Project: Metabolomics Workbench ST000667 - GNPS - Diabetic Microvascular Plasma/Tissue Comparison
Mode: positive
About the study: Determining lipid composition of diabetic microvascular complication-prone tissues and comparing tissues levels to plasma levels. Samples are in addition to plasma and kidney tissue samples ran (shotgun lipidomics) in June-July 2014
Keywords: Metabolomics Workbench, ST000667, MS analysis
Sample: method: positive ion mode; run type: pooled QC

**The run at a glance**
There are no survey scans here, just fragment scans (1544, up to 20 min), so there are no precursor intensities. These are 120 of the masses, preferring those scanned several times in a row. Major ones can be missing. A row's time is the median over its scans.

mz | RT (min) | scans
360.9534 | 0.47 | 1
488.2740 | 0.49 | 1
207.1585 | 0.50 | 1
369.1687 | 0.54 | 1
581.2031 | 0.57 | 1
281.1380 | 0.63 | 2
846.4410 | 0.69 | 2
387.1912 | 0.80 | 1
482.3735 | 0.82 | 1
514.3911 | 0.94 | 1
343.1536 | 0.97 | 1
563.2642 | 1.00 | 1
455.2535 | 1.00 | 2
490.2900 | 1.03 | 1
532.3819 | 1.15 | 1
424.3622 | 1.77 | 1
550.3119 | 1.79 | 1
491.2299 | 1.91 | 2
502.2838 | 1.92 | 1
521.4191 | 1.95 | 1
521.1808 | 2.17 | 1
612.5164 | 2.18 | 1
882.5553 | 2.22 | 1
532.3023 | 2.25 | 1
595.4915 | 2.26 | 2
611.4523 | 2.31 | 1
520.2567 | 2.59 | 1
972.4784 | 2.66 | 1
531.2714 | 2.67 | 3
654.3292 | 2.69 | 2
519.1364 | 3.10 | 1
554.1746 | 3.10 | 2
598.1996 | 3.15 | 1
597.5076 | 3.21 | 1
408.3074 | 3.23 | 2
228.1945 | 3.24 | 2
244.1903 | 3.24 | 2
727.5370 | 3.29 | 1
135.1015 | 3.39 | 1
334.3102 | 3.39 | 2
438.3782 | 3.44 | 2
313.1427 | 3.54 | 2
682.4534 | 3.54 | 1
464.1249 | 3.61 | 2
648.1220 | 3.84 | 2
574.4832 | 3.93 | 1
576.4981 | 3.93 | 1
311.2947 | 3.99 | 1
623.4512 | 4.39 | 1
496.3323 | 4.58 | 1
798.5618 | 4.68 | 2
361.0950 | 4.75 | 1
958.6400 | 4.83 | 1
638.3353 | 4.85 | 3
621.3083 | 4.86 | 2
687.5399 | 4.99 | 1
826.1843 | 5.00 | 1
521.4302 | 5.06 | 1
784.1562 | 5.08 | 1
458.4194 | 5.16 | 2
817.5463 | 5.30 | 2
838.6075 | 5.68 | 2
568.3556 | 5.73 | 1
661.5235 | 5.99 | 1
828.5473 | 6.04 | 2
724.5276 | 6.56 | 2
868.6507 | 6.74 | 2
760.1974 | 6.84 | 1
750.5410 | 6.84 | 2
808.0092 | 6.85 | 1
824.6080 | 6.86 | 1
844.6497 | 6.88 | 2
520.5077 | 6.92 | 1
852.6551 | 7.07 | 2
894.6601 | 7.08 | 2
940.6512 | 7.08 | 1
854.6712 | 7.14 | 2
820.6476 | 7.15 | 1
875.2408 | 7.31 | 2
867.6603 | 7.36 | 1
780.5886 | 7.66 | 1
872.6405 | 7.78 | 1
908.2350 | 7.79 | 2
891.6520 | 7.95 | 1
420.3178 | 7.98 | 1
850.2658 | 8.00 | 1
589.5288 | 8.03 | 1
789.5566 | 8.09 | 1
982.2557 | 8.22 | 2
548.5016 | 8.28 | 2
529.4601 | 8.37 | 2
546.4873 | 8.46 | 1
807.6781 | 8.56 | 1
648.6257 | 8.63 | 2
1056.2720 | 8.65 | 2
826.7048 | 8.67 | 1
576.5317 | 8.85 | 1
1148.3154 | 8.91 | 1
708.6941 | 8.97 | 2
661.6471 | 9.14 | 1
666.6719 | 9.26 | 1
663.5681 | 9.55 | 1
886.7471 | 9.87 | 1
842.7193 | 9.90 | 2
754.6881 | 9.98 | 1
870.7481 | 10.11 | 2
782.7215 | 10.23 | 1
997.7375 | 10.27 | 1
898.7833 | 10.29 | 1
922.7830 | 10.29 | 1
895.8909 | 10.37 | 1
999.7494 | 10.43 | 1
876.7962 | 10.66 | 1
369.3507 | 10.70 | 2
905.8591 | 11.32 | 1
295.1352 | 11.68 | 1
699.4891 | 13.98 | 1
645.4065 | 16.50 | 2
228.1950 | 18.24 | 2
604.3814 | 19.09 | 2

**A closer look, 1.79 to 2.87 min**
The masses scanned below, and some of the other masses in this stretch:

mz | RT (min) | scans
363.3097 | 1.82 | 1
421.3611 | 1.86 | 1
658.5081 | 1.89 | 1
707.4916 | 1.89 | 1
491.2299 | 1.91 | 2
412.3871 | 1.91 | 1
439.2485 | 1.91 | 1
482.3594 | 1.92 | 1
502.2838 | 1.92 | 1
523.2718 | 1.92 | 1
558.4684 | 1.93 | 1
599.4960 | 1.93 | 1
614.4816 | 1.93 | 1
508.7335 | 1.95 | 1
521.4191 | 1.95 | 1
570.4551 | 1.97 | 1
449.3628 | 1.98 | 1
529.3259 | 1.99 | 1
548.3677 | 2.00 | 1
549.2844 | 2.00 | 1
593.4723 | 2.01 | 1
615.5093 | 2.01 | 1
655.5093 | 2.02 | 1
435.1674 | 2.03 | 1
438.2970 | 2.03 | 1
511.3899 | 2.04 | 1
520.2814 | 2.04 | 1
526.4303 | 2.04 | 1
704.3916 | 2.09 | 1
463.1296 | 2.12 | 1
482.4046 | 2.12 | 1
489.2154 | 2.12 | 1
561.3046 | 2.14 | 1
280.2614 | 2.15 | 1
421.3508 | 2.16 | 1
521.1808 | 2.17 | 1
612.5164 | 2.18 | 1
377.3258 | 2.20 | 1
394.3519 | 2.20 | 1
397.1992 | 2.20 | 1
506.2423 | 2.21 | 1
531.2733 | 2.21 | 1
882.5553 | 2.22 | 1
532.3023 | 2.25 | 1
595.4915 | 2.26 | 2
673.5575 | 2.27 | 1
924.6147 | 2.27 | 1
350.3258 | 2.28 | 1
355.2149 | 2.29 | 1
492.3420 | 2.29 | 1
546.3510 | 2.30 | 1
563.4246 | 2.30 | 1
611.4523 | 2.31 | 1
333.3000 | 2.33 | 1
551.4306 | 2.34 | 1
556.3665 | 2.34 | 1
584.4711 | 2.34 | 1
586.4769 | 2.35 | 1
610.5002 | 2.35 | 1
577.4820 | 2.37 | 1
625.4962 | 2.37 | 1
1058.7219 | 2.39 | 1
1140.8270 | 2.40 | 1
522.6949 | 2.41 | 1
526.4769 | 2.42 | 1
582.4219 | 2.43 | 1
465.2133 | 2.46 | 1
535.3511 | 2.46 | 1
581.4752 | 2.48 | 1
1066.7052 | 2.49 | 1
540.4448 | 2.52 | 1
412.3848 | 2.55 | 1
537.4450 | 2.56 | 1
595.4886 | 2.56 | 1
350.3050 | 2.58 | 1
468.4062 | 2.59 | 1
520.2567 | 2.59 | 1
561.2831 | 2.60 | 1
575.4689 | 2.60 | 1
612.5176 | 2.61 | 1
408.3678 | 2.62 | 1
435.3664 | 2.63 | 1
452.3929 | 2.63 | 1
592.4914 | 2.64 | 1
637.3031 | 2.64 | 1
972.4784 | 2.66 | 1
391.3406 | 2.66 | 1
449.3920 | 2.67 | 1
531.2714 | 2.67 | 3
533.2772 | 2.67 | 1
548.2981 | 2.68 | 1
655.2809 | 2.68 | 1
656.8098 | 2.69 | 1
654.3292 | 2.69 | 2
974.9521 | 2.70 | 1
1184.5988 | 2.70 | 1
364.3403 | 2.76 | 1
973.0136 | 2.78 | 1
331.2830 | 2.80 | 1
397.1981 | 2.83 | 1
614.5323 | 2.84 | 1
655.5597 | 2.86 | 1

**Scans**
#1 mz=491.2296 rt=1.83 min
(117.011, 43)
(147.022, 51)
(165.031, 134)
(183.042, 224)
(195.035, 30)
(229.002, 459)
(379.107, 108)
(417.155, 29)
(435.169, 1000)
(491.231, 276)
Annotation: Neutral losses: C4H8 to 435.169. Tentative composition C23H41O7P2+. Class: Benzene and substituted derivatives.

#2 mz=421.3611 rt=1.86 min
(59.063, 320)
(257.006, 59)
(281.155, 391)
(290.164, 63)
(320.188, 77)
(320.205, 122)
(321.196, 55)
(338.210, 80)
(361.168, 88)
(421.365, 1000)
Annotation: Ion formula C22H49N2O5+; adduct and structure open. Another ion of the same compound would help confirm this.

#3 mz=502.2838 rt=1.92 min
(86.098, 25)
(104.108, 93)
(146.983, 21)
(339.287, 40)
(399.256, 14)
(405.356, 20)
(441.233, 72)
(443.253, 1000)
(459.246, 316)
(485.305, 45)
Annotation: Assigned product ions: 459.246 C21H41NaO7P+, 443.253 C21H41NaO6P+, 104.108 C5H14NO+. Likely the lipid LPE 18:1 (C23H46NO7P, [M+Na]+).

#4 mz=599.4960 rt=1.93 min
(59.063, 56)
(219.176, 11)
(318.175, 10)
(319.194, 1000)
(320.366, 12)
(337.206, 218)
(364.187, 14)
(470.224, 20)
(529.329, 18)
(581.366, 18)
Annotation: Tentative composition C34H67N2O6+. Another ion of the same compound would help confirm this.

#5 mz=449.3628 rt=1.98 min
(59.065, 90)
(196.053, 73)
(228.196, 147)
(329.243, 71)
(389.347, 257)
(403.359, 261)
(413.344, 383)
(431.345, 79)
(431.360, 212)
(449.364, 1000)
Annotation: Neutral losses: 2 H2O to 413.344, CH2O2 to 403.359, C2H4O2 to 389.347. Tentative composition C28H49O4+. Another ion of the same compound would help confirm this.

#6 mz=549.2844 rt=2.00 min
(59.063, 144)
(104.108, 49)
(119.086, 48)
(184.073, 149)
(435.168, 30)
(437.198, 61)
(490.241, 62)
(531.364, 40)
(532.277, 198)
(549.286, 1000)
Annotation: Fragments with one fitting formula: 119.086 C9H11+, 104.108 C5H14NO+. Possible markers: 104.108 (choline).

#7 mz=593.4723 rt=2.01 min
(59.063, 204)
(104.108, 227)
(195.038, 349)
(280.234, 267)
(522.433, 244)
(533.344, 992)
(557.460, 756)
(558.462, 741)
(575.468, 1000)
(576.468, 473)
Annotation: Neutral losses: H2O to 575.468. Ion formula C36H65O6+; adduct and structure open. This scan alone may not settle the call.

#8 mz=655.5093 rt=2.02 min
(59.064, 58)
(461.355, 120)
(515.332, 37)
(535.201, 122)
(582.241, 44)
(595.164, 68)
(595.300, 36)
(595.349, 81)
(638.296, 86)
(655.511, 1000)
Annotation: Tentative composition C33H71N2O10+. Another ion of the same compound would help confirm this.

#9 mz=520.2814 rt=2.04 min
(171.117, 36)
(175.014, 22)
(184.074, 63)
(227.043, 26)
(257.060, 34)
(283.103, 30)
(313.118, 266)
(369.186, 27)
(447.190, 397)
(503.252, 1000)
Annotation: Candidate ion formulas, none certain: C23H42N3O10+ 0.28.

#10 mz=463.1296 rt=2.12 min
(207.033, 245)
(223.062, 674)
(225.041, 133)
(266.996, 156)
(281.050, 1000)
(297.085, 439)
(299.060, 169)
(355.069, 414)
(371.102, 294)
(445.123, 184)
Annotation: Neutral losses: H2O to 445.123.

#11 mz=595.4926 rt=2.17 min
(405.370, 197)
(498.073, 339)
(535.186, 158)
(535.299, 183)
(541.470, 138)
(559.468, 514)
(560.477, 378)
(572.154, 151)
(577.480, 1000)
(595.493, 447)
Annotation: Tentative composition C36H67O6+.

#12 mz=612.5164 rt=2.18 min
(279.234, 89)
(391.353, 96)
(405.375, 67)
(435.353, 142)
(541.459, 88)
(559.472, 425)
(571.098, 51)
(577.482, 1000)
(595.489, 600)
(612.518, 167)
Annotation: Neutral losses: H2O + NH3 to 577.482. Assigned product ions: 577.482 C36H65O5+, 559.472 C36H63O4+, 541.459 C36H61O3+, 279.234 C18H31O2+. C36H70NO6+; most likely C36H66O6 as [M+NH4]+. No structure assigned.

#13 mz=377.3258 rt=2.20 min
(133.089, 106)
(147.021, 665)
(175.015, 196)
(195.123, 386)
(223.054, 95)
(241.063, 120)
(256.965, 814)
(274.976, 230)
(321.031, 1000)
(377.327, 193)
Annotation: Tentative composition C21H45O5+.

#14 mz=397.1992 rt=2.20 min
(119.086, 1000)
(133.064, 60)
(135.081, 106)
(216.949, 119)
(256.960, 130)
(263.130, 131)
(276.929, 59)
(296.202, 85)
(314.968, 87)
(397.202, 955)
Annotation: C24H29O5+; most likely C24H28O5 as [M+H]+. No structure assigned. This scan alone may not settle the call.
Chance of each structure for C24H30O6 [M+H-H2O]+:
17% Dimethyldibenzylidene sorbitol, Cc1ccc(C2OC3COC(c4ccc(C)c(C)c4)OC3C(C(O)CO)O2)cc1C
4% Cc1ccc(C)c(C2OC3COC(c4cc(C)ccc4C)OC3C(C(O)CO)O2)c1
79% none of these

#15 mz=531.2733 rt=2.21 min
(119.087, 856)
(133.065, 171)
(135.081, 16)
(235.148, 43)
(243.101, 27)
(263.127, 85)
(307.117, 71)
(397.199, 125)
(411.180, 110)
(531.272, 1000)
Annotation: Tentative composition C33H39O6+. Another ion of the same compound would help confirm this.

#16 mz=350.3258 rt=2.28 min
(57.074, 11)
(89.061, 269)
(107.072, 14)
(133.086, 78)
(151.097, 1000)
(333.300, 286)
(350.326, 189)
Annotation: Neutral losses: NH3 to 333.300. Fragment formulas: 333.300 C19H41O4+, 151.097 C6H15O4+. [M+NH4]+ of C19H40O4; a weak lead is 2-[2-(2-tridecoxyethoxy)ethoxy]ethanol, CCCCCCCCCCCCCOCCOCCOCCO or something close to it. Class: Organooxygen compounds.

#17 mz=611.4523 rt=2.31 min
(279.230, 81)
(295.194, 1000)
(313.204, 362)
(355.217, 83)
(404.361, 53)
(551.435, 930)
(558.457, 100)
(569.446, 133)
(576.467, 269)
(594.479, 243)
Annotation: Neutral losses: C2H2O to 569.446, C2H4O2 to 551.435.

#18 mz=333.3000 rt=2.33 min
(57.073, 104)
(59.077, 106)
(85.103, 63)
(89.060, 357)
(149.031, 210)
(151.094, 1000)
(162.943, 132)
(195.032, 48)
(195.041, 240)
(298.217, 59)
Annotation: Appears at about the same time as scan 16, and together they fit one molecule, C19H40O4, as [M+NH4]+ there and [M+H]+ here. The ion is then C19H41O4+.

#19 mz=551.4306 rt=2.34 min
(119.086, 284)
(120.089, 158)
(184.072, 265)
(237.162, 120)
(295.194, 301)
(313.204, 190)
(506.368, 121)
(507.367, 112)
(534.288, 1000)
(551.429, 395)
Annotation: Fragments with one fitting formula: 119.086 C9H11+.

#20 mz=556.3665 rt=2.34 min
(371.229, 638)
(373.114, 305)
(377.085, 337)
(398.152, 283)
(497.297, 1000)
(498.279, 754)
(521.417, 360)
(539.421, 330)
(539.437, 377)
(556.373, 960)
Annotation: Neutral losses: C3H9N to 497.297. Tentative composition C28H56NNaO6P+. Another ion of the same compound would help confirm this.

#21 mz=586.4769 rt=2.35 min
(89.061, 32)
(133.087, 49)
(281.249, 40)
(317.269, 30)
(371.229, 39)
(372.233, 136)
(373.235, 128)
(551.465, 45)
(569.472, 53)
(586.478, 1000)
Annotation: Tentative composition C30H66NO9+. The selected precursor is its M+2 isotope peak.

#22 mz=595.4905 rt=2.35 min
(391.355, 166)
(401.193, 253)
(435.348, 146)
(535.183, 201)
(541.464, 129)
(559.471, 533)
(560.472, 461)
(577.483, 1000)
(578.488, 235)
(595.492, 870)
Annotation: Neutral losses: H2O to 577.483, 2 H2O to 559.471, 3 H2O to 541.464. Fragment formulas: 577.483 C36H65O5+, 559.471 C36H63O4+, 541.464 C36H61O3+, 435.348 C27H47O4+, 391.355 C26H47O2+. C36H67O6+; most likely C36H66O6 as [M+H]+. No structure assigned.
Chance of each structure for C36H66O6 [M+H]+:
5% CCCCCCC(O)CC=CCCCCCCC(C(=O)O)C(=CCC(O)CCCCCC)CCCCCCCC(=O)O
4% CCCCCCC(O)CC=CCCCCCCC(C(=O)O)C(=CCCCCCCCCO)CCCCCCCC(=O)O
91% none of these

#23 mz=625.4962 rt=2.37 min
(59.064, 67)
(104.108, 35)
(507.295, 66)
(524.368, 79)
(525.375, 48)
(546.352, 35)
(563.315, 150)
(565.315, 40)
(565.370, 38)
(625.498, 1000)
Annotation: Ion formula C32H69N2O9+; adduct and structure open. Another ion of the same compound would help confirm this.

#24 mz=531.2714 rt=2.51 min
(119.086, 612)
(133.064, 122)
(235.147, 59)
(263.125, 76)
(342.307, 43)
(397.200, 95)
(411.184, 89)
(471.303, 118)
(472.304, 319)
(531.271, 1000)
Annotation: Fragments with one fitting formula: 119.086 C9H11+.

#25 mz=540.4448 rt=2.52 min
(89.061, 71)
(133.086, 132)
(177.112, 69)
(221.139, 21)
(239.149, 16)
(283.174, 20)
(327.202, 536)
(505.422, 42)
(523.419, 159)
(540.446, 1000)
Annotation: Neutral losses: NH3 to 523.419. Assigned ions: 523.419 C28H59O8+, 327.202 C14H31O8+. C28H62NO8+; most likely C28H58O8 as [M+NH4]+. No structure assigned.
Chance of each structure for C28H58O8 [M+NH4]+:
26% CCCCCCCCCCCCCCOCCOCCOCCOCCOCCOCCOCCO
6% CCCCCCCCCCCCC(C)OCCOCCOCCOCCOCCOCCOCCO (in silico)
68% none of these

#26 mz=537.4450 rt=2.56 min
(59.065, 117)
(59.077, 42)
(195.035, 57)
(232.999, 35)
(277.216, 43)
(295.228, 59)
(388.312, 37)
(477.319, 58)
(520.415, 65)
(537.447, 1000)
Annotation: Ion formula C28H61N2O7+; adduct and structure open. Another ion of the same compound would help confirm this.

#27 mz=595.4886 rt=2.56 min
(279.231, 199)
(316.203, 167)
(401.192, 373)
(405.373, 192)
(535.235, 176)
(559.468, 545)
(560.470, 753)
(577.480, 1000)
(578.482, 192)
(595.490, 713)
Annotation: Neutral losses: H2O to 577.480, 2 H2O to 559.468. Ion formula C36H67O6+; adduct and structure open. This scan alone may not settle the call.

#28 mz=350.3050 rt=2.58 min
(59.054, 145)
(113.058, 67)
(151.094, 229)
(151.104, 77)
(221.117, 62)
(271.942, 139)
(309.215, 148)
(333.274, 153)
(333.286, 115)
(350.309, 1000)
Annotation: Tentative composition C22H40NO2+. This scan alone may not settle the call.

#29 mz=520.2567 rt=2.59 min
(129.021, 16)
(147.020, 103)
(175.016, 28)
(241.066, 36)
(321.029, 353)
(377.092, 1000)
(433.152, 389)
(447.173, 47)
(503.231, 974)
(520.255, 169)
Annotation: Neutral losses: NH3 to 503.231.

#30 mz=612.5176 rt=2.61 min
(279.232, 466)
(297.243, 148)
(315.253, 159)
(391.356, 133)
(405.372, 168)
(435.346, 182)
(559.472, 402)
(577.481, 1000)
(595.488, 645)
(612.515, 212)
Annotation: Fragments: 577.481 C36H65O5+, 559.472 C36H63O4+, 405.372 C27H49O2+, 315.253 C18H35O4+, 297.243 C18H33O3+, 279.232 C18H31O2+. C36H70NO6+; most likely C36H66O6 as [M+NH4]+. No structure assigned.

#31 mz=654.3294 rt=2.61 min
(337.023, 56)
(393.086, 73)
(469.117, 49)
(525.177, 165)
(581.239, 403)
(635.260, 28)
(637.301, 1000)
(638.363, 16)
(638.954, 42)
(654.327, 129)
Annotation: Assigned ions: 581.239 C29H43O8P2+, 525.177 C25H35O8P2+, 469.117 C21H27O8P2+, 393.086 C15H23O8P2+. Tentative composition C33H54NO8P2+.

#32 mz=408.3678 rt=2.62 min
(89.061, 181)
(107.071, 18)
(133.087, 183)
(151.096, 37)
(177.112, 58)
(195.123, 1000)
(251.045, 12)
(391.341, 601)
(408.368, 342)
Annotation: Fragment formulas: 391.341 C22H47O5+, 195.123 C8H19O5+. [M+NH4]+ of C22H46O5; a weak lead is 2-[2-[2-(2-tetradecoxyethoxy)ethoxy]ethoxy]ethanol, CCCCCCCCCCCCCCOCCOCCOCCOCCO or something close to it. Class: Organooxygen compounds.

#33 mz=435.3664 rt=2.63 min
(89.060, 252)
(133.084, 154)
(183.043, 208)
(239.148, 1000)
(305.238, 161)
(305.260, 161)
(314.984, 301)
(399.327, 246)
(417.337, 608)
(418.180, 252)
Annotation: Tentative composition C24H51O6+. This scan alone may not settle the call.

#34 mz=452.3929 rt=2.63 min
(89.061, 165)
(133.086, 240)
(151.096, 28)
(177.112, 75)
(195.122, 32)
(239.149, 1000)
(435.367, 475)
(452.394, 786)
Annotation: Fragment formulas: 435.367 C24H51O6+, 239.149 C10H23O6+. C24H54NO6+; most likely C24H50O6 as [M+NH4]+. No structure assigned. Class: Organooxygen compounds.
Chance of each structure for C24H50O6 [M+NH4]+:
43% CCCCCCCCCCCCCCOCCOCCOCCOCCOCCO
5% CCCCCCCCCCCCC(C)OCCOCCOCCOCCOCCO (in silico)
52% none of these

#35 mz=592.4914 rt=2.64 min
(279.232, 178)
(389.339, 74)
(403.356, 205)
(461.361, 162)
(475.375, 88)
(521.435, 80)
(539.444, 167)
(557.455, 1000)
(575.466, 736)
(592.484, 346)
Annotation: Assigned product ions: 575.466 C36H63O5+, 557.455 C36H61O4+, 403.356 C27H47O2+, 279.232 C18H31O2+. C36H66NO5+; most likely C36H62O5 as [M+NH4]+. No structure assigned.

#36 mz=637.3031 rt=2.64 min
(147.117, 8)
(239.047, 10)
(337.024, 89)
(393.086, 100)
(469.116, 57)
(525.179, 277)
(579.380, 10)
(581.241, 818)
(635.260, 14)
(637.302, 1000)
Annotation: Tentative composition C33H51O8P2+. Another ion of the same compound would help confirm this.

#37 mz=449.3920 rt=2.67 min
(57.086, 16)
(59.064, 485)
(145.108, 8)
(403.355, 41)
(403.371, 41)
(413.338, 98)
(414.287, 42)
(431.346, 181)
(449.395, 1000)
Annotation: Ion formula C24H53N2O5+; adduct and structure open. Another ion of the same compound would help confirm this.

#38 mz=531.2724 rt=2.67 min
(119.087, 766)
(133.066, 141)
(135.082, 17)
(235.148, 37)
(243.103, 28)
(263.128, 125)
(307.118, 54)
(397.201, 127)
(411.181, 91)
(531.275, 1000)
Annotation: Tentative composition C33H39O6+. Another ion of the same compound would help confirm this.

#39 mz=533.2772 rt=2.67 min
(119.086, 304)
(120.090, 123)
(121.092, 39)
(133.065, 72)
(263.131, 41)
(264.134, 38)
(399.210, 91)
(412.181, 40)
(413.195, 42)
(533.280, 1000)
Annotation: Fragments with one fitting formula: 119.086 C9H11+.

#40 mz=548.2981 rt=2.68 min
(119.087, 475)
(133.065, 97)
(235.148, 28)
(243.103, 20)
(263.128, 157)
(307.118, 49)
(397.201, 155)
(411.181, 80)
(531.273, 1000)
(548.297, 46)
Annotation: Neutral losses: NH3 to 531.273. Assigned product ions: 531.273 C33H39O6+, 411.181 C24H27O6+, 397.201 C24H29O5+, 263.128 C15H19O4+, 133.065 C9H9O+, 119.087 C9H11+. C33H42NO6+; most likely C33H38O6 as [M+NH4]+. No structure assigned.

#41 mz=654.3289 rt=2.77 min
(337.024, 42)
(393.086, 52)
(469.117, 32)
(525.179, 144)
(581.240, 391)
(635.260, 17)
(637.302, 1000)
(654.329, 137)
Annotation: Assigned product ions: 637.302 C33H51O8P2+, 581.240 C29H43O8P2+, 525.179 C25H35O8P2+. Tentatively CC(C)(C)c1ccc(OP2(=O)OCC3(CO2)COP(=O)(Oc2ccc(C(C)(C)C)cc2C(C)(C)C)OC3)c(C(C)(C)C)c1 (C33H50O8P2, [M+NH4]+).
Chance of each structure for C33H50O8P2 [M+NH4]+:
50% CC(C)(C)c1ccc(OP2(=O)OCC3(CO2)COP(=O)(Oc2ccc(C(C)(C)C)cc2C(C)(C)C)OC3)c(C(C)(C)C)c1
50% none of these

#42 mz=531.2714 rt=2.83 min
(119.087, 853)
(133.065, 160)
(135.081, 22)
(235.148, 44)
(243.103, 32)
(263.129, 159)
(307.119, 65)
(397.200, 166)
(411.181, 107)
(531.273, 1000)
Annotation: Comes out with scan 40, and together they fit one molecule, C33H38O6, as [M+NH4]+ there and [M+H]+ here. That would make the ion C33H39O6+.

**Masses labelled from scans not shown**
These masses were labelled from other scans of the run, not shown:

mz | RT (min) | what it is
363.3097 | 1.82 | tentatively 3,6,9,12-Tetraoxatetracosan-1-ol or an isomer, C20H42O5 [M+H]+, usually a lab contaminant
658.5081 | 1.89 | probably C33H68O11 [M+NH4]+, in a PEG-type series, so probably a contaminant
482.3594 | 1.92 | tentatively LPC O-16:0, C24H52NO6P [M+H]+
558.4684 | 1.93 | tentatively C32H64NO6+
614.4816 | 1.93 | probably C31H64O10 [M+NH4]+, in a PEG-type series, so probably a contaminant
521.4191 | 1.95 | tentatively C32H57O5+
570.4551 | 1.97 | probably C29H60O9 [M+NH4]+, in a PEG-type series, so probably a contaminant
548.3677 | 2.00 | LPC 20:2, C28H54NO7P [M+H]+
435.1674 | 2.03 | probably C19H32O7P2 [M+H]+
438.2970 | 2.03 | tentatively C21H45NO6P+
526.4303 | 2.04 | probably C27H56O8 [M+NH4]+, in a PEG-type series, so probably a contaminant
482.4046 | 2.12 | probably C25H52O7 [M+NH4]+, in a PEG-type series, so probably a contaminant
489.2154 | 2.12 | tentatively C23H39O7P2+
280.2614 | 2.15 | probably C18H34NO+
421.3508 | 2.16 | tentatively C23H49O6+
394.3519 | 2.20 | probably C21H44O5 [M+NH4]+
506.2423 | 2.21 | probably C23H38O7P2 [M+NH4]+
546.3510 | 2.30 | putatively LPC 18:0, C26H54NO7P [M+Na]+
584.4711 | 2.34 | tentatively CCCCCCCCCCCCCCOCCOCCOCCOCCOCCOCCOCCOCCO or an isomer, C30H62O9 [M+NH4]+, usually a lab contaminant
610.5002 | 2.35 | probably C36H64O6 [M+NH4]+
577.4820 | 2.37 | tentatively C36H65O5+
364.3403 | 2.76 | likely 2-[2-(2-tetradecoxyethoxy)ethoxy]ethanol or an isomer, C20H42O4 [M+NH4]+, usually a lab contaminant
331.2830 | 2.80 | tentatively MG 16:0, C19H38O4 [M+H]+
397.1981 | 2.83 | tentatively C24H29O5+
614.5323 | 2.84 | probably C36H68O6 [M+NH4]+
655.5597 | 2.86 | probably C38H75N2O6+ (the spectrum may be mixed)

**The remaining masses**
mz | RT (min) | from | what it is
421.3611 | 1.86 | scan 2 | probably C22H49N2O5+
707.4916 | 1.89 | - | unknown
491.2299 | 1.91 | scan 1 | tentatively C23H41O7P2+
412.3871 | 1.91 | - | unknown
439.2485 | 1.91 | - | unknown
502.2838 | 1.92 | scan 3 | likely LPE 18:1, C23H46NO7P [M+Na]+
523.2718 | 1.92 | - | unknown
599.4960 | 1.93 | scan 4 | tentatively C34H67N2O6+
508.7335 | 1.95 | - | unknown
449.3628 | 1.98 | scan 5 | tentatively C28H49O4+
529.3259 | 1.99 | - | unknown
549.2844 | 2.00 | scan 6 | unknown
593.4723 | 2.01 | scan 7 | probably C36H65O6+
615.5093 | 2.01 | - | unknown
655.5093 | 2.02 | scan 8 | tentatively C33H71N2O10+
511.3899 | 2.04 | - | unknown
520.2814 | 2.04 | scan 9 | unknown
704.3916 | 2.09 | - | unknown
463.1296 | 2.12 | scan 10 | unknown
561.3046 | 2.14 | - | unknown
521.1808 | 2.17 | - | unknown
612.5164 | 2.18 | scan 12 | probably C36H66O6 [M+NH4]+
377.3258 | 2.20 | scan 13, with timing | probably [M+H]+ of the molecule that gives 394.3519 (C21H44O5)
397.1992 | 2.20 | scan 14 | probably C24H28O5 [M+H]+
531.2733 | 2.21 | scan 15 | tentatively C33H39O6+
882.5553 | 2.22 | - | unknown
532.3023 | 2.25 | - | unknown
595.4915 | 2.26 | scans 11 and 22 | probably C36H66O6 [M+H]+
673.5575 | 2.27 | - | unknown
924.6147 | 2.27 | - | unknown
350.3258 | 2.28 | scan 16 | tentatively 2-[2-(2-tridecoxyethoxy)ethoxy]ethanol or an isomer, C19H40O4 [M+NH4]+, usually a lab contaminant
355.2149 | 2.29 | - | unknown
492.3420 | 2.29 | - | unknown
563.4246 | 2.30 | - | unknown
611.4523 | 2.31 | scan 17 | unknown
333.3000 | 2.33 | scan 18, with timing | probably [M+H]+ of the molecule that gives 350.3258 (tentatively 2-[2-(2-tridecoxyethoxy)ethoxy]ethanol or an isomer), usually a lab contaminant
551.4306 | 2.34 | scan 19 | unknown
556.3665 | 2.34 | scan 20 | tentatively C28H56NNaO6P+
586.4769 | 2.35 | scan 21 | perhaps an isotope peak of C30H66NO9+
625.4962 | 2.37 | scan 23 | probably C32H69N2O9+
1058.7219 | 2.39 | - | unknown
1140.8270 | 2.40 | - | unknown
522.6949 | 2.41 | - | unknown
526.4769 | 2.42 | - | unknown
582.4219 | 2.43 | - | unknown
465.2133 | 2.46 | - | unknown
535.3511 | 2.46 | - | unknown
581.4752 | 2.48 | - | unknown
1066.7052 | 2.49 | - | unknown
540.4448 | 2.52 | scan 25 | probably C28H58O8 [M+NH4]+, in a PEG-type series, so probably a contaminant
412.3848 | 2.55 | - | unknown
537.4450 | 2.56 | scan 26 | probably C28H61N2O7+
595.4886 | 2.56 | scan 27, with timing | probably [M+H]+ of the molecule that gives 612.5176 (C36H66O6)
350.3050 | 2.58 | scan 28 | tentatively C22H40NO2+
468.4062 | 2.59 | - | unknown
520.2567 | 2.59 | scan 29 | unknown
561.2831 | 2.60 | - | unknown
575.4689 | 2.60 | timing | probably [M+H]+ of the molecule that gives 592.4914 (C36H62O5)
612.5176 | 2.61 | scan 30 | probably C36H66O6 [M+NH4]+
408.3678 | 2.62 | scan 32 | tentatively 2-[2-[2-(2-tetradecoxyethoxy)ethoxy]ethoxy]ethanol or an isomer, C22H46O5 [M+NH4]+, usually a lab contaminant
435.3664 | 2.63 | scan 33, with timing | probably [M+H]+ of the molecule that gives 452.3929 (C24H50O6), in a PEG-type series, so probably a contaminant
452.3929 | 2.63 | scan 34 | probably C24H50O6 [M+NH4]+, in a PEG-type series, so probably a contaminant
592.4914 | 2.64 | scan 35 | probably C36H62O5 [M+NH4]+
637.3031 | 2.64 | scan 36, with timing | probably [M+H]+ of the molecule that gives 654.3292 (C33H50O8P2), usually a lab contaminant
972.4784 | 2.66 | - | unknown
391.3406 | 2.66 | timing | probably [M+H]+ of the molecule that gives 408.3678 (C22H46O5), usually a lab contaminant
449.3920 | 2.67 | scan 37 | probably C24H53N2O5+
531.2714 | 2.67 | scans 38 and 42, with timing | probably [M+H]+ of the molecule that gives 548.2981 (C33H38O6)
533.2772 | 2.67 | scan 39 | unknown
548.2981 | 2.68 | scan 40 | probably C33H38O6 [M+NH4]+
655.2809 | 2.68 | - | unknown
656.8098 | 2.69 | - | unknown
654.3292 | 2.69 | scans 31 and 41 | tentatively CC(C)(C)c1ccc(OP2(=O)OCC3(CO2)COP(=O)(Oc2ccc(C(C)(C)C)cc2C(C)(C)C)OC3)c(C(C)(C)C)c1, C33H50O8P2 [M+NH4]+, usually a lab contaminant
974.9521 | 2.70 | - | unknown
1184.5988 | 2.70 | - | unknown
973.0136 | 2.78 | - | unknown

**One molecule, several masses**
- At 2.20 min, 2 masses probably come from one molecule, C21H44O5: 394.3519 [M+NH4]+ and 377.3258 [M+H]+.
- At 2.28 min, 2 masses probably come from one molecule, tentatively 2-[2-(2-tridecoxyethoxy)ethoxy]ethanol or an isomer (C19H40O4), usually a lab contaminant: 350.3258 [M+NH4]+ and 333.3000 [M+H]+.
- At 2.61 min, 2 masses probably come from one molecule, C36H66O6: 612.5176 [M+NH4]+ and 595.4886 [M+H]+.
- At 2.62 min, 2 masses probably come from one molecule, tentatively 2-[2-[2-(2-tetradecoxyethoxy)ethoxy]ethoxy]ethanol or an isomer (C22H46O5), usually a lab contaminant: 408.3678 [M+NH4]+ and 391.3406 [M+H]+.
- At 2.63 min, 2 masses probably come from one molecule, C24H50O6, in a PEG-type series, so probably a contaminant: 452.3929 [M+NH4]+ and 435.3664 [M+H]+.
- At 2.64 min, 2 masses probably come from one molecule, C36H62O5: 592.4914 [M+NH4]+ and 575.4689 [M+H]+.
- At 2.68 min, 2 masses probably come from one molecule, C33H38O6: 548.2981 [M+NH4]+ and 531.2714 [M+H]+.
- At 2.69 min, 2 masses probably come from one molecule, tentatively CC(C)(C)c1ccc(OP2(=O)OCC3(CO2)COP(=O)(Oc2ccc(C(C)(C)C)cc2C(C)(C)C)OC3)c(C(C)(C)C)c1 (C33H50O8P2), usually a lab contaminant: 654.3292 [M+NH4]+ and 637.3031 [M+H]+.